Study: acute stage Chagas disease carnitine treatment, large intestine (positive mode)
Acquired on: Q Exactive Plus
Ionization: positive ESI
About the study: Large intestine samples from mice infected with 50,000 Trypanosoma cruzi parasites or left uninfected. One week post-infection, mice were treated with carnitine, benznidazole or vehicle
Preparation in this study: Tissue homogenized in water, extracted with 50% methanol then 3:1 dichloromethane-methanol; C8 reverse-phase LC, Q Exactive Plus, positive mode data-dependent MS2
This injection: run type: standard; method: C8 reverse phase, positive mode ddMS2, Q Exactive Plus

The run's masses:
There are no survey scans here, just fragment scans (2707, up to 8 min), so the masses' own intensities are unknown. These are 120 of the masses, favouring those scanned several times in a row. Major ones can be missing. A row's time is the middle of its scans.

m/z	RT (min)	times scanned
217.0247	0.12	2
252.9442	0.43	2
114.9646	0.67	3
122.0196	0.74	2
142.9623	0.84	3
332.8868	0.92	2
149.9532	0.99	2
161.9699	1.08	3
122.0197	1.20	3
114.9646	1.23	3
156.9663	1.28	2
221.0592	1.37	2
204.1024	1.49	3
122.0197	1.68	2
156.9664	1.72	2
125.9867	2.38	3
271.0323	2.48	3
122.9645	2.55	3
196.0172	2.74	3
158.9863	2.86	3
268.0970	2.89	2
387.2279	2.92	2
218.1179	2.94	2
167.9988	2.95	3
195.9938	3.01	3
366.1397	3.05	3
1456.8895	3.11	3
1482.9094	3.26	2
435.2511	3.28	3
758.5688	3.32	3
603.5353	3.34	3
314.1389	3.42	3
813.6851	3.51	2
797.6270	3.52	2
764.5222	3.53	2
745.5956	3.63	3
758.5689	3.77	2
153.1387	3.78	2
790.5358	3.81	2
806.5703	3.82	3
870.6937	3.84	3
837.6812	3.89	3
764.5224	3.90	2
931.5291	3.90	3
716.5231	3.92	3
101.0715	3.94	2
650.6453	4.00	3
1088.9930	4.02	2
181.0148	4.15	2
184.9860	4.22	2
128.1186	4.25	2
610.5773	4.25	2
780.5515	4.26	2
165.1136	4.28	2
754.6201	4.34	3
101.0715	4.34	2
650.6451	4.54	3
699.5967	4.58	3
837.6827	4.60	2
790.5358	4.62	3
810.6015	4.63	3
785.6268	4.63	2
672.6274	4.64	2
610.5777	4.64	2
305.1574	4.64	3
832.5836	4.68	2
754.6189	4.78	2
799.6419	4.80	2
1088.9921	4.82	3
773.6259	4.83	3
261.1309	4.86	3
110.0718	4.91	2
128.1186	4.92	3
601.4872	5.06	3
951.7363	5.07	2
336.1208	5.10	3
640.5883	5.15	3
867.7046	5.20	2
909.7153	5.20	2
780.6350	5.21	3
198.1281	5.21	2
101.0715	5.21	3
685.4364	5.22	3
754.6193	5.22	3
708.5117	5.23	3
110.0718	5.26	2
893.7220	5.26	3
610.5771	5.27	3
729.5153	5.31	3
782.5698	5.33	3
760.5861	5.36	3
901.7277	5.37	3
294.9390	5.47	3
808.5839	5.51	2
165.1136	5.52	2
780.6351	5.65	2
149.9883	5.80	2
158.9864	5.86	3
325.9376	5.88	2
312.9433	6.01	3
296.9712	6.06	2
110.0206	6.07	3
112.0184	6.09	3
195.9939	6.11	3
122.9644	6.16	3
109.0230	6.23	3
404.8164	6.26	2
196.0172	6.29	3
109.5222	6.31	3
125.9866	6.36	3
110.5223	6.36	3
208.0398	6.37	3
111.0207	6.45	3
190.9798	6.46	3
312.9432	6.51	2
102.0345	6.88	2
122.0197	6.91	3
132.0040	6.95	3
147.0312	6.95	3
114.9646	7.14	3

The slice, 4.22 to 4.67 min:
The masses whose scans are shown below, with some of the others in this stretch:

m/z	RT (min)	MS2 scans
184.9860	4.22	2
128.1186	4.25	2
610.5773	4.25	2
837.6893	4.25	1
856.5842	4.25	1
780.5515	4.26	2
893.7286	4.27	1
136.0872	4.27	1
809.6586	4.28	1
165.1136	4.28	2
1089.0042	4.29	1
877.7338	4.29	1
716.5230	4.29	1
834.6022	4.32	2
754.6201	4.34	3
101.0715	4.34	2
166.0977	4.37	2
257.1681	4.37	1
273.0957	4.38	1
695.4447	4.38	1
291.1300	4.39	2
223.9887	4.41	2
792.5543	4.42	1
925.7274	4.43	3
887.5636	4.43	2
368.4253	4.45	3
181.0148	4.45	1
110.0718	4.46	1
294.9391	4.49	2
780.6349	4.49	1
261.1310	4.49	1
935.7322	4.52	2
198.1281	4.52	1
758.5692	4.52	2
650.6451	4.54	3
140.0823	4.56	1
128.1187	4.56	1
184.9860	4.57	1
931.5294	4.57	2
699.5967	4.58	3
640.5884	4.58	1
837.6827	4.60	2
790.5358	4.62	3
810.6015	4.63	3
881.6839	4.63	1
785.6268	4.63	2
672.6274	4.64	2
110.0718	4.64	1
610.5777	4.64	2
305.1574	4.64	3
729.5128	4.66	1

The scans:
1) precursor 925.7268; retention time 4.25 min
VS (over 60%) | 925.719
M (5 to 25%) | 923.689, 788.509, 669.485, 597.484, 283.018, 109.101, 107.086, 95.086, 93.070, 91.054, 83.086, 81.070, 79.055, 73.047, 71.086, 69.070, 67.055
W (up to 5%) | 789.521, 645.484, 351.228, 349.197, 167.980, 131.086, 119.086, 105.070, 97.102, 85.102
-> Fragments with one fitting formula: 131.086 C10H11+, 119.086 C9H11+, 109.101 C8H13+, 107.086 C8H11+, 105.070 C8H9+, 97.102 C7H13+, 95.086 C7H11+, 93.070 C7H9+, 91.054 C7H7+, 85.102 C6H13+, 83.086 C6H11+, 81.070 C6H9+, 79.055 C6H7+, 71.086 C5H11+, 69.070 C5H9+, 67.055 C5H7+. Often a marker: 91.054 (benzyl or tropylium); isomers are possible.

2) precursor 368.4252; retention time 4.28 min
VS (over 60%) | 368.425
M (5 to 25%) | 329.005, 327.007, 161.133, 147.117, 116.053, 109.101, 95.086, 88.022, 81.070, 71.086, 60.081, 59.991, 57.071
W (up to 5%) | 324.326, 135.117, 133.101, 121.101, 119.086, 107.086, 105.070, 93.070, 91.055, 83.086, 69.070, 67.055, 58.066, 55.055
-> Likely formula C25H54N ([M]+, ion C25H54N+).

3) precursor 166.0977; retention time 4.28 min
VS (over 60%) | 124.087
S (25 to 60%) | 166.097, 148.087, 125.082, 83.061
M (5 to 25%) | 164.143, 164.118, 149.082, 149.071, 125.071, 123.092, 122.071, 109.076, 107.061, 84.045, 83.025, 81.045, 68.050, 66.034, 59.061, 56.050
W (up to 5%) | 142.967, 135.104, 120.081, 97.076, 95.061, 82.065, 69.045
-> Likely formula C8H11N3O ([M+H]+, ion C8H12N3O+). Estimated probability 0.86.
Peak formulas, by exact mass: 166.097 = precursor; 149.071 = C8H9N2O+ (loss of NH3); 148.087 = C8H10N3+ (loss of H2O); 125.071 = C6H9N2O+ (loss of C2H3N); 124.087 = C6H10N3+ (loss of C2H2O); 123.092 = C7H11N2+ (loss of HNCO); 122.071 = C6H8N3+ (loss of C2H4O); 109.076 = C6H9N2+ (loss of C2H3NO); 107.061 = C6H7N2+ (loss of C2H5NO); 97.076 = C5H9N2+ (loss of C3H3NO); 95.061 = C5H7N2+ (loss of C3H5NO); 84.045 = C4H6NO+ (loss of C4H6N2); 83.061 = C4H7N2+ (loss of C4H5NO); 83.025 = C3H3N2O+ (loss of C5H9N); 82.065 = C5H8N+ (loss of C3H4N2O); 81.045 = C4H5N2+ (loss of C4H7NO); 69.045 = C3H5N2+ (loss of C5H7NO); 68.050 = C4H6N+ (loss of C4H6N2O); 66.034 = C4H4N+ (loss of C4H8N2O); 59.061 = C2H7N2+ (loss of C6H5NO); 56.050 = C3H6N+ (loss of C5H6N2O)
Candidates for C8H11N3O [M+H]+, with the chance of each: N-(2,5-dimethylpyrimidin-4-yl)acetamide, CC(=O)Nc1nc(C)ncc1C (in silico), p=0.09; CC(=O)Nc1cnc(C)nc1C (in silico), p=0.04; CC(=O)Nc1nc(C)cnc1C (in silico), p=0.04; none of these, p=0.83

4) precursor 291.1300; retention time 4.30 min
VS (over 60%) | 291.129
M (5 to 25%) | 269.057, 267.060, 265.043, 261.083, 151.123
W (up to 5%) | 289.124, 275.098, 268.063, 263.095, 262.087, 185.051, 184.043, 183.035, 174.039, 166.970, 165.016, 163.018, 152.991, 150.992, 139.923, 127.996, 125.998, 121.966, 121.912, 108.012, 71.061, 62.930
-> The ion is C20H20P+.

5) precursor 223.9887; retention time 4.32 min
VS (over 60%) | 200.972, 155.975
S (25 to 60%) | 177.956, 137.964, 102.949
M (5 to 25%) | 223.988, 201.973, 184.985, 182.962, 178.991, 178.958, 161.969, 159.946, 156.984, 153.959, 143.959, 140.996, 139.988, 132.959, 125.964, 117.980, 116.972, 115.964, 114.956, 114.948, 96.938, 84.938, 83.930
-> Likely inorganic or metal-containing ion. Estimated probability 0.80.

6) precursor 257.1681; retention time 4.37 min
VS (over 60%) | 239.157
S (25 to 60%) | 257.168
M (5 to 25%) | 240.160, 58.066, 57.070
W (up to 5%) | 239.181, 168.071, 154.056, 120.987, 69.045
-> Tentative composition C13H25N2OS+.

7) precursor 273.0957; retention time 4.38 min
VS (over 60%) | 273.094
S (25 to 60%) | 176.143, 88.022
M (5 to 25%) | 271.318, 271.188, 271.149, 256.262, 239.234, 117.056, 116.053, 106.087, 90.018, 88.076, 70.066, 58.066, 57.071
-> Fragments with one fitting formula: 106.087 C4H12NO2+, 88.076 C4H10NO+, 70.066 C4H8N+, 58.066 C3H8N+, 57.071 C4H9+. Often a marker: 70.066 (proline immonium); isomers are possible.

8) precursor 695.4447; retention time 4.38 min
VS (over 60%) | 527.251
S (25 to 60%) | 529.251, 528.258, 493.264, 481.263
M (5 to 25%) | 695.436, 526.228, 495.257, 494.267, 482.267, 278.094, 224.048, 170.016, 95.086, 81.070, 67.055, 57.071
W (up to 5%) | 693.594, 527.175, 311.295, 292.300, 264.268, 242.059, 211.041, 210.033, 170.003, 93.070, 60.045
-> Fragments with one fitting formula: 95.086 C7H11+, 81.070 C6H9+, 67.055 C5H7+, 57.071 C4H9+.

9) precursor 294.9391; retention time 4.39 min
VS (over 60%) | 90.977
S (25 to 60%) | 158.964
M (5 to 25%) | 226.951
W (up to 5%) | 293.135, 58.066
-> Likely salt cluster ion. Estimated probability 0.80.

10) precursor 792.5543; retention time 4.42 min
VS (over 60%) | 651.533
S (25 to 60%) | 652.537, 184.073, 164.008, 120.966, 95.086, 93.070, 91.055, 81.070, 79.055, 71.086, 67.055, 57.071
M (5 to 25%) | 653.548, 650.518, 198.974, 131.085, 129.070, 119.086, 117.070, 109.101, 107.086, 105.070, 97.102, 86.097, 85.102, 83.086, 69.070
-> The ion is C45H79NO8P+. Estimated probability 1.00. Class: Glycerophospholipids.
Peak formulas, by exact mass: 184.073 = C5H15NO4P+; 131.085 = C10H11+; 129.070 = C10H9+; 119.086 = C9H11+; 117.070 = C9H9+; 109.101 = C8H13+; 107.086 = C8H11+; 105.070 = C8H9+; 97.102 = C7H13+; 95.086 = C7H11+; 93.070 = C7H9+; 91.055 = C7H7+; 86.097 = C5H12N+; 85.102 = C6H13+; 83.086 = C6H11+; 81.070 = C6H9+; 79.055 = C6H7+; 71.086 = C5H11+; 69.070 = C5H9+; 67.055 = C5H7+; 57.071 = C4H9+

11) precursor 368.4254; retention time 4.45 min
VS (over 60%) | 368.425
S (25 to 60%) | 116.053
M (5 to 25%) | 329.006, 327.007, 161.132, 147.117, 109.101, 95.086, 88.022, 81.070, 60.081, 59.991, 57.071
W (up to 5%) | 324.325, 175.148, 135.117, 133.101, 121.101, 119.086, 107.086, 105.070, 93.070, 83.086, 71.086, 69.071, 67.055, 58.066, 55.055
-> Likely formula C25H54N ([M]+, ion C25H54N+).

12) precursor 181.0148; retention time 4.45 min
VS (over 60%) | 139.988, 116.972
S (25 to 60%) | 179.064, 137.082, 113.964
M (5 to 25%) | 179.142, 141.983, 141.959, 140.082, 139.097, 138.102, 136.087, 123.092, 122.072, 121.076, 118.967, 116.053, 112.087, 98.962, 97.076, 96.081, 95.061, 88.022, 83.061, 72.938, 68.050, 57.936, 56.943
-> No annotation.

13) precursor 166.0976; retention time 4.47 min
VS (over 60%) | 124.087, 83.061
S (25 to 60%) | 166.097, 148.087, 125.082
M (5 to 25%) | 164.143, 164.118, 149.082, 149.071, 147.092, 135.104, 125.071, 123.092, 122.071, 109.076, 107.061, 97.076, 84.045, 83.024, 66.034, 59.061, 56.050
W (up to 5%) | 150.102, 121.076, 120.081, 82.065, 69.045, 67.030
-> Likely formula C8H11N3O ([M+H]+, ion C8H12N3O+). Estimated probability 0.85.
Peak formulas, by exact mass: 166.097 = precursor; 149.071 = C8H9N2O+ (loss of NH3); 148.087 = C8H10N3+ (loss of H2O); 125.071 = C6H9N2O+ (loss of C2H3N); 124.087 = C6H10N3+ (loss of C2H2O); 123.092 = C7H11N2+ (loss of HNCO); 122.071 = C6H8N3+ (loss of C2H4O); 121.076 = C7H9N2+ (loss of CH3NO); 109.076 = C6H9N2+ (loss of C2H3NO); 107.061 = C6H7N2+ (loss of C2H5NO); 97.076 = C5H9N2+ (loss of C3H3NO); 84.045 = C4H6NO+ (loss of C4H6N2); 83.061 = C4H7N2+ (loss of C4H5NO); 83.024 = C3H3N2O+ (loss of C5H9N); 82.065 = C5H8N+ (loss of C3H4N2O); 69.045 = C3H5N2+ (loss of C5H7NO); 67.030 = C3H3N2+ (loss of C5H9NO); 66.034 = C4H4N+ (loss of C4H8N2O); 59.061 = C2H7N2+ (loss of C6H5NO); 56.050 = C3H6N+ (loss of C5H6N2O)
Candidates for C8H11N3O [M+H]+, with the chance of each: N-(2,5-dimethylpyrimidin-4-yl)acetamide, CC(=O)Nc1nc(C)ncc1C (in silico), p=0.09; CC(=O)Nc1cnc(C)nc1C (in silico), p=0.04; CC(=O)Nc1nc(C)cnc1C (in silico), p=0.04; none of these, p=0.83

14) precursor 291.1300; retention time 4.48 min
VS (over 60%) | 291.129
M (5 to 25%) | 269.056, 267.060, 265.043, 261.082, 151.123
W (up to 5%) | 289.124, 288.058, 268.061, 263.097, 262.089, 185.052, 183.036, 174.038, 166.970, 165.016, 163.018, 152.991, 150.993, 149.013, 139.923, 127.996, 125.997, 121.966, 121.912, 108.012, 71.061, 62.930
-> The ion is C20H20P+.

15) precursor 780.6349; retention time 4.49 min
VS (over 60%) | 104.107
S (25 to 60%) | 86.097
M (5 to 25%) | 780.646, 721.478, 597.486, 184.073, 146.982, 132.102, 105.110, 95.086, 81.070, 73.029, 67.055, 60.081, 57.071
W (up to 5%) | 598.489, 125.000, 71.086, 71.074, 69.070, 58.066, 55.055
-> Likely formula C46H86NO8 ([M]+, ion C46H86NO8+). This scan alone may not settle the call. Estimated probability 0.81.
Peak formulas, by exact mass: 132.102 = C6H14NO2+; 104.107 = C5H14NO+; 95.086 = C7H11+; 86.097 = C5H12N+; 81.070 = C6H9+; 73.029 = C3H5O2+; 69.070 = C5H9+; 67.055 = C5H7+; 60.081 = C3H10N+; 57.071 = C4H9+

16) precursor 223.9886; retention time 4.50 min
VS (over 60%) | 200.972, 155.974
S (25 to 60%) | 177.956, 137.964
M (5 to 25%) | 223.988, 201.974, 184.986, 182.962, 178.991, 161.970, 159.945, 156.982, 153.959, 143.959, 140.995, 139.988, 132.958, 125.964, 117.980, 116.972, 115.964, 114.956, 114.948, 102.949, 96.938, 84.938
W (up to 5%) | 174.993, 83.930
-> Likely inorganic or metal-containing ion. Estimated probability 0.80.

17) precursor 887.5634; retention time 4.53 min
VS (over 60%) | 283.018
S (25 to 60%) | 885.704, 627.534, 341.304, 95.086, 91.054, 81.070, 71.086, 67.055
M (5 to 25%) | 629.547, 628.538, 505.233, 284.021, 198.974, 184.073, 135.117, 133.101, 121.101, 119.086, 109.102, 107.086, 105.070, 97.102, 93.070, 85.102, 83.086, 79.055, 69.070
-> Likely formula C45H85O13P ([M+Na]+, ion C45H85NaO13P+). Estimated probability 0.75.
Peak formulas, by exact mass: 629.547 = C39H74NaO4+; 283.018 = C6H13NaO9P+; 135.117 = C10H15+; 133.101 = C10H13+; 121.101 = C9H13+; 119.086 = C9H11+; 109.102 = C8H13+; 107.086 = C8H11+; 105.070 = C8H9+; 97.102 = C7H13+; 95.086 = C7H11+; 93.070 = C7H9+; 91.054 = C7H7+; 85.102 = C6H13+; 83.086 = C6H11+; 81.070 = C6H9+; 79.055 = C6H7+; 71.086 = C5H11+; 69.070 = C5H9+; 67.055 = C5H7+

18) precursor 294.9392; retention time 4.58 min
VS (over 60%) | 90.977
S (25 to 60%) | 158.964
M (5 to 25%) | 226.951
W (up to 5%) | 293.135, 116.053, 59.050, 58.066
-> Likely salt cluster ion. Estimated probability 0.80.

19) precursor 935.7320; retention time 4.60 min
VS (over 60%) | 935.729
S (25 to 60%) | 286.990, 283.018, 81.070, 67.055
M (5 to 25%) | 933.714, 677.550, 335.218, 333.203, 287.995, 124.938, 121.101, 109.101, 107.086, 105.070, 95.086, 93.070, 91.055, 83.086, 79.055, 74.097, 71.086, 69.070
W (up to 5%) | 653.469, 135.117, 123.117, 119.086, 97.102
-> Tentative composition C57H100NaO8+. Estimated probability 0.86.
Peak formulas, by exact mass: 935.729 = precursor; 333.203 = C18H30NaO4+; 135.117 = C10H15+; 123.117 = C9H15+; 121.101 = C9H13+; 119.086 = C9H11+; 109.101 = C8H13+; 107.086 = C8H11+; 105.070 = C8H9+; 97.102 = C7H13+; 95.086 = C7H11+; 93.070 = C7H9+; 91.055 = C7H7+; 83.086 = C6H11+; 81.070 = C6H9+; 79.055 = C6H7+; 71.086 = C5H11+; 69.070 = C5H9+; 67.055 = C5H7+

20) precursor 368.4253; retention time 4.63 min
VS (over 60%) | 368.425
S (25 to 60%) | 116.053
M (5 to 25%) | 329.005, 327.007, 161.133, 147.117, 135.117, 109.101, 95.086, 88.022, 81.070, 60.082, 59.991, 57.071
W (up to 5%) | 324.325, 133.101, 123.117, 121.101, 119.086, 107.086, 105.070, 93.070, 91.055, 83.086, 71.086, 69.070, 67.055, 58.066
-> Likely formula C25H54N ([M]+, ion C25H54N+).

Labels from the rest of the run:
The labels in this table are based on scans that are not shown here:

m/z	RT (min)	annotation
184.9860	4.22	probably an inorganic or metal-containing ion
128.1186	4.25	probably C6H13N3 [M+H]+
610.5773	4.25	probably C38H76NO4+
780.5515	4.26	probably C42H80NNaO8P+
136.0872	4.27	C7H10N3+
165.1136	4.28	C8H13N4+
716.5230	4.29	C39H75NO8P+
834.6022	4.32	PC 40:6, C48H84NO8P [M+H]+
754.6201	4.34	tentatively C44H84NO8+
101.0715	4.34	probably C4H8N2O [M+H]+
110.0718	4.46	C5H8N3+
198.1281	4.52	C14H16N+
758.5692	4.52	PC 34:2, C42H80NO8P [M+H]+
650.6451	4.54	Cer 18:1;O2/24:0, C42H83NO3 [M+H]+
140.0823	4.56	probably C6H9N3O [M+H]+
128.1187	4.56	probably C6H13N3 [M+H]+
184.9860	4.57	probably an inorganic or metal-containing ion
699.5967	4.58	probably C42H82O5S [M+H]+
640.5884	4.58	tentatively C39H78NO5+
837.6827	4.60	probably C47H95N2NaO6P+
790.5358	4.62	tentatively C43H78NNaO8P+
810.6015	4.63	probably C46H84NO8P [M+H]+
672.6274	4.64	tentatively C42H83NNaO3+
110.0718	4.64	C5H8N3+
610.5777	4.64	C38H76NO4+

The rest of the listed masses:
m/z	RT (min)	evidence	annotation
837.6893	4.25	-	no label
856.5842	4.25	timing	probably [M+Na]+ of the molecule that gives 834.6022 (PC 40:6)
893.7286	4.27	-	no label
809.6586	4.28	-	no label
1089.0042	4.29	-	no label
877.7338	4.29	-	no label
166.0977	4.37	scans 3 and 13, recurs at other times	probably C8H11N3O [M+H]+ (perhaps background, or a peak's tail)
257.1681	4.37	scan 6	tentatively C13H25N2OS+
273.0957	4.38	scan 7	no label
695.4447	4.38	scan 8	no label
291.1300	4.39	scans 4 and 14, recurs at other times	probably C20H20P+ (perhaps background, or a peak's tail)
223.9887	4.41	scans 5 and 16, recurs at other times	probably an inorganic or metal-containing ion (perhaps background, or a peak's tail)
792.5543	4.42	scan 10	C45H79NO8P+
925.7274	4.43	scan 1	no label
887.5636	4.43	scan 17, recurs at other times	probably C45H85O13P [M+Na]+ (perhaps background, or a peak's tail)
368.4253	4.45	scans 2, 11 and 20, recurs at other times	probably C25H54N [M]+ (perhaps background, or a peak's tail)
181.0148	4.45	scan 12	no label
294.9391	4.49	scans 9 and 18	probably a salt cluster ion
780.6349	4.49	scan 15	probably C46H86NO8 [M]+
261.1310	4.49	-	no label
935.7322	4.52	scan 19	tentatively C57H100NaO8+
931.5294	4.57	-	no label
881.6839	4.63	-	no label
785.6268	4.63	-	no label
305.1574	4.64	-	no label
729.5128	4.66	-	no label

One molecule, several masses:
- At 4.32 min, 2 masses probably come from one molecule, PC 40:6 (C48H84NO8P): 834.6022 [M+H]+ and 856.5842 [M+Na]+.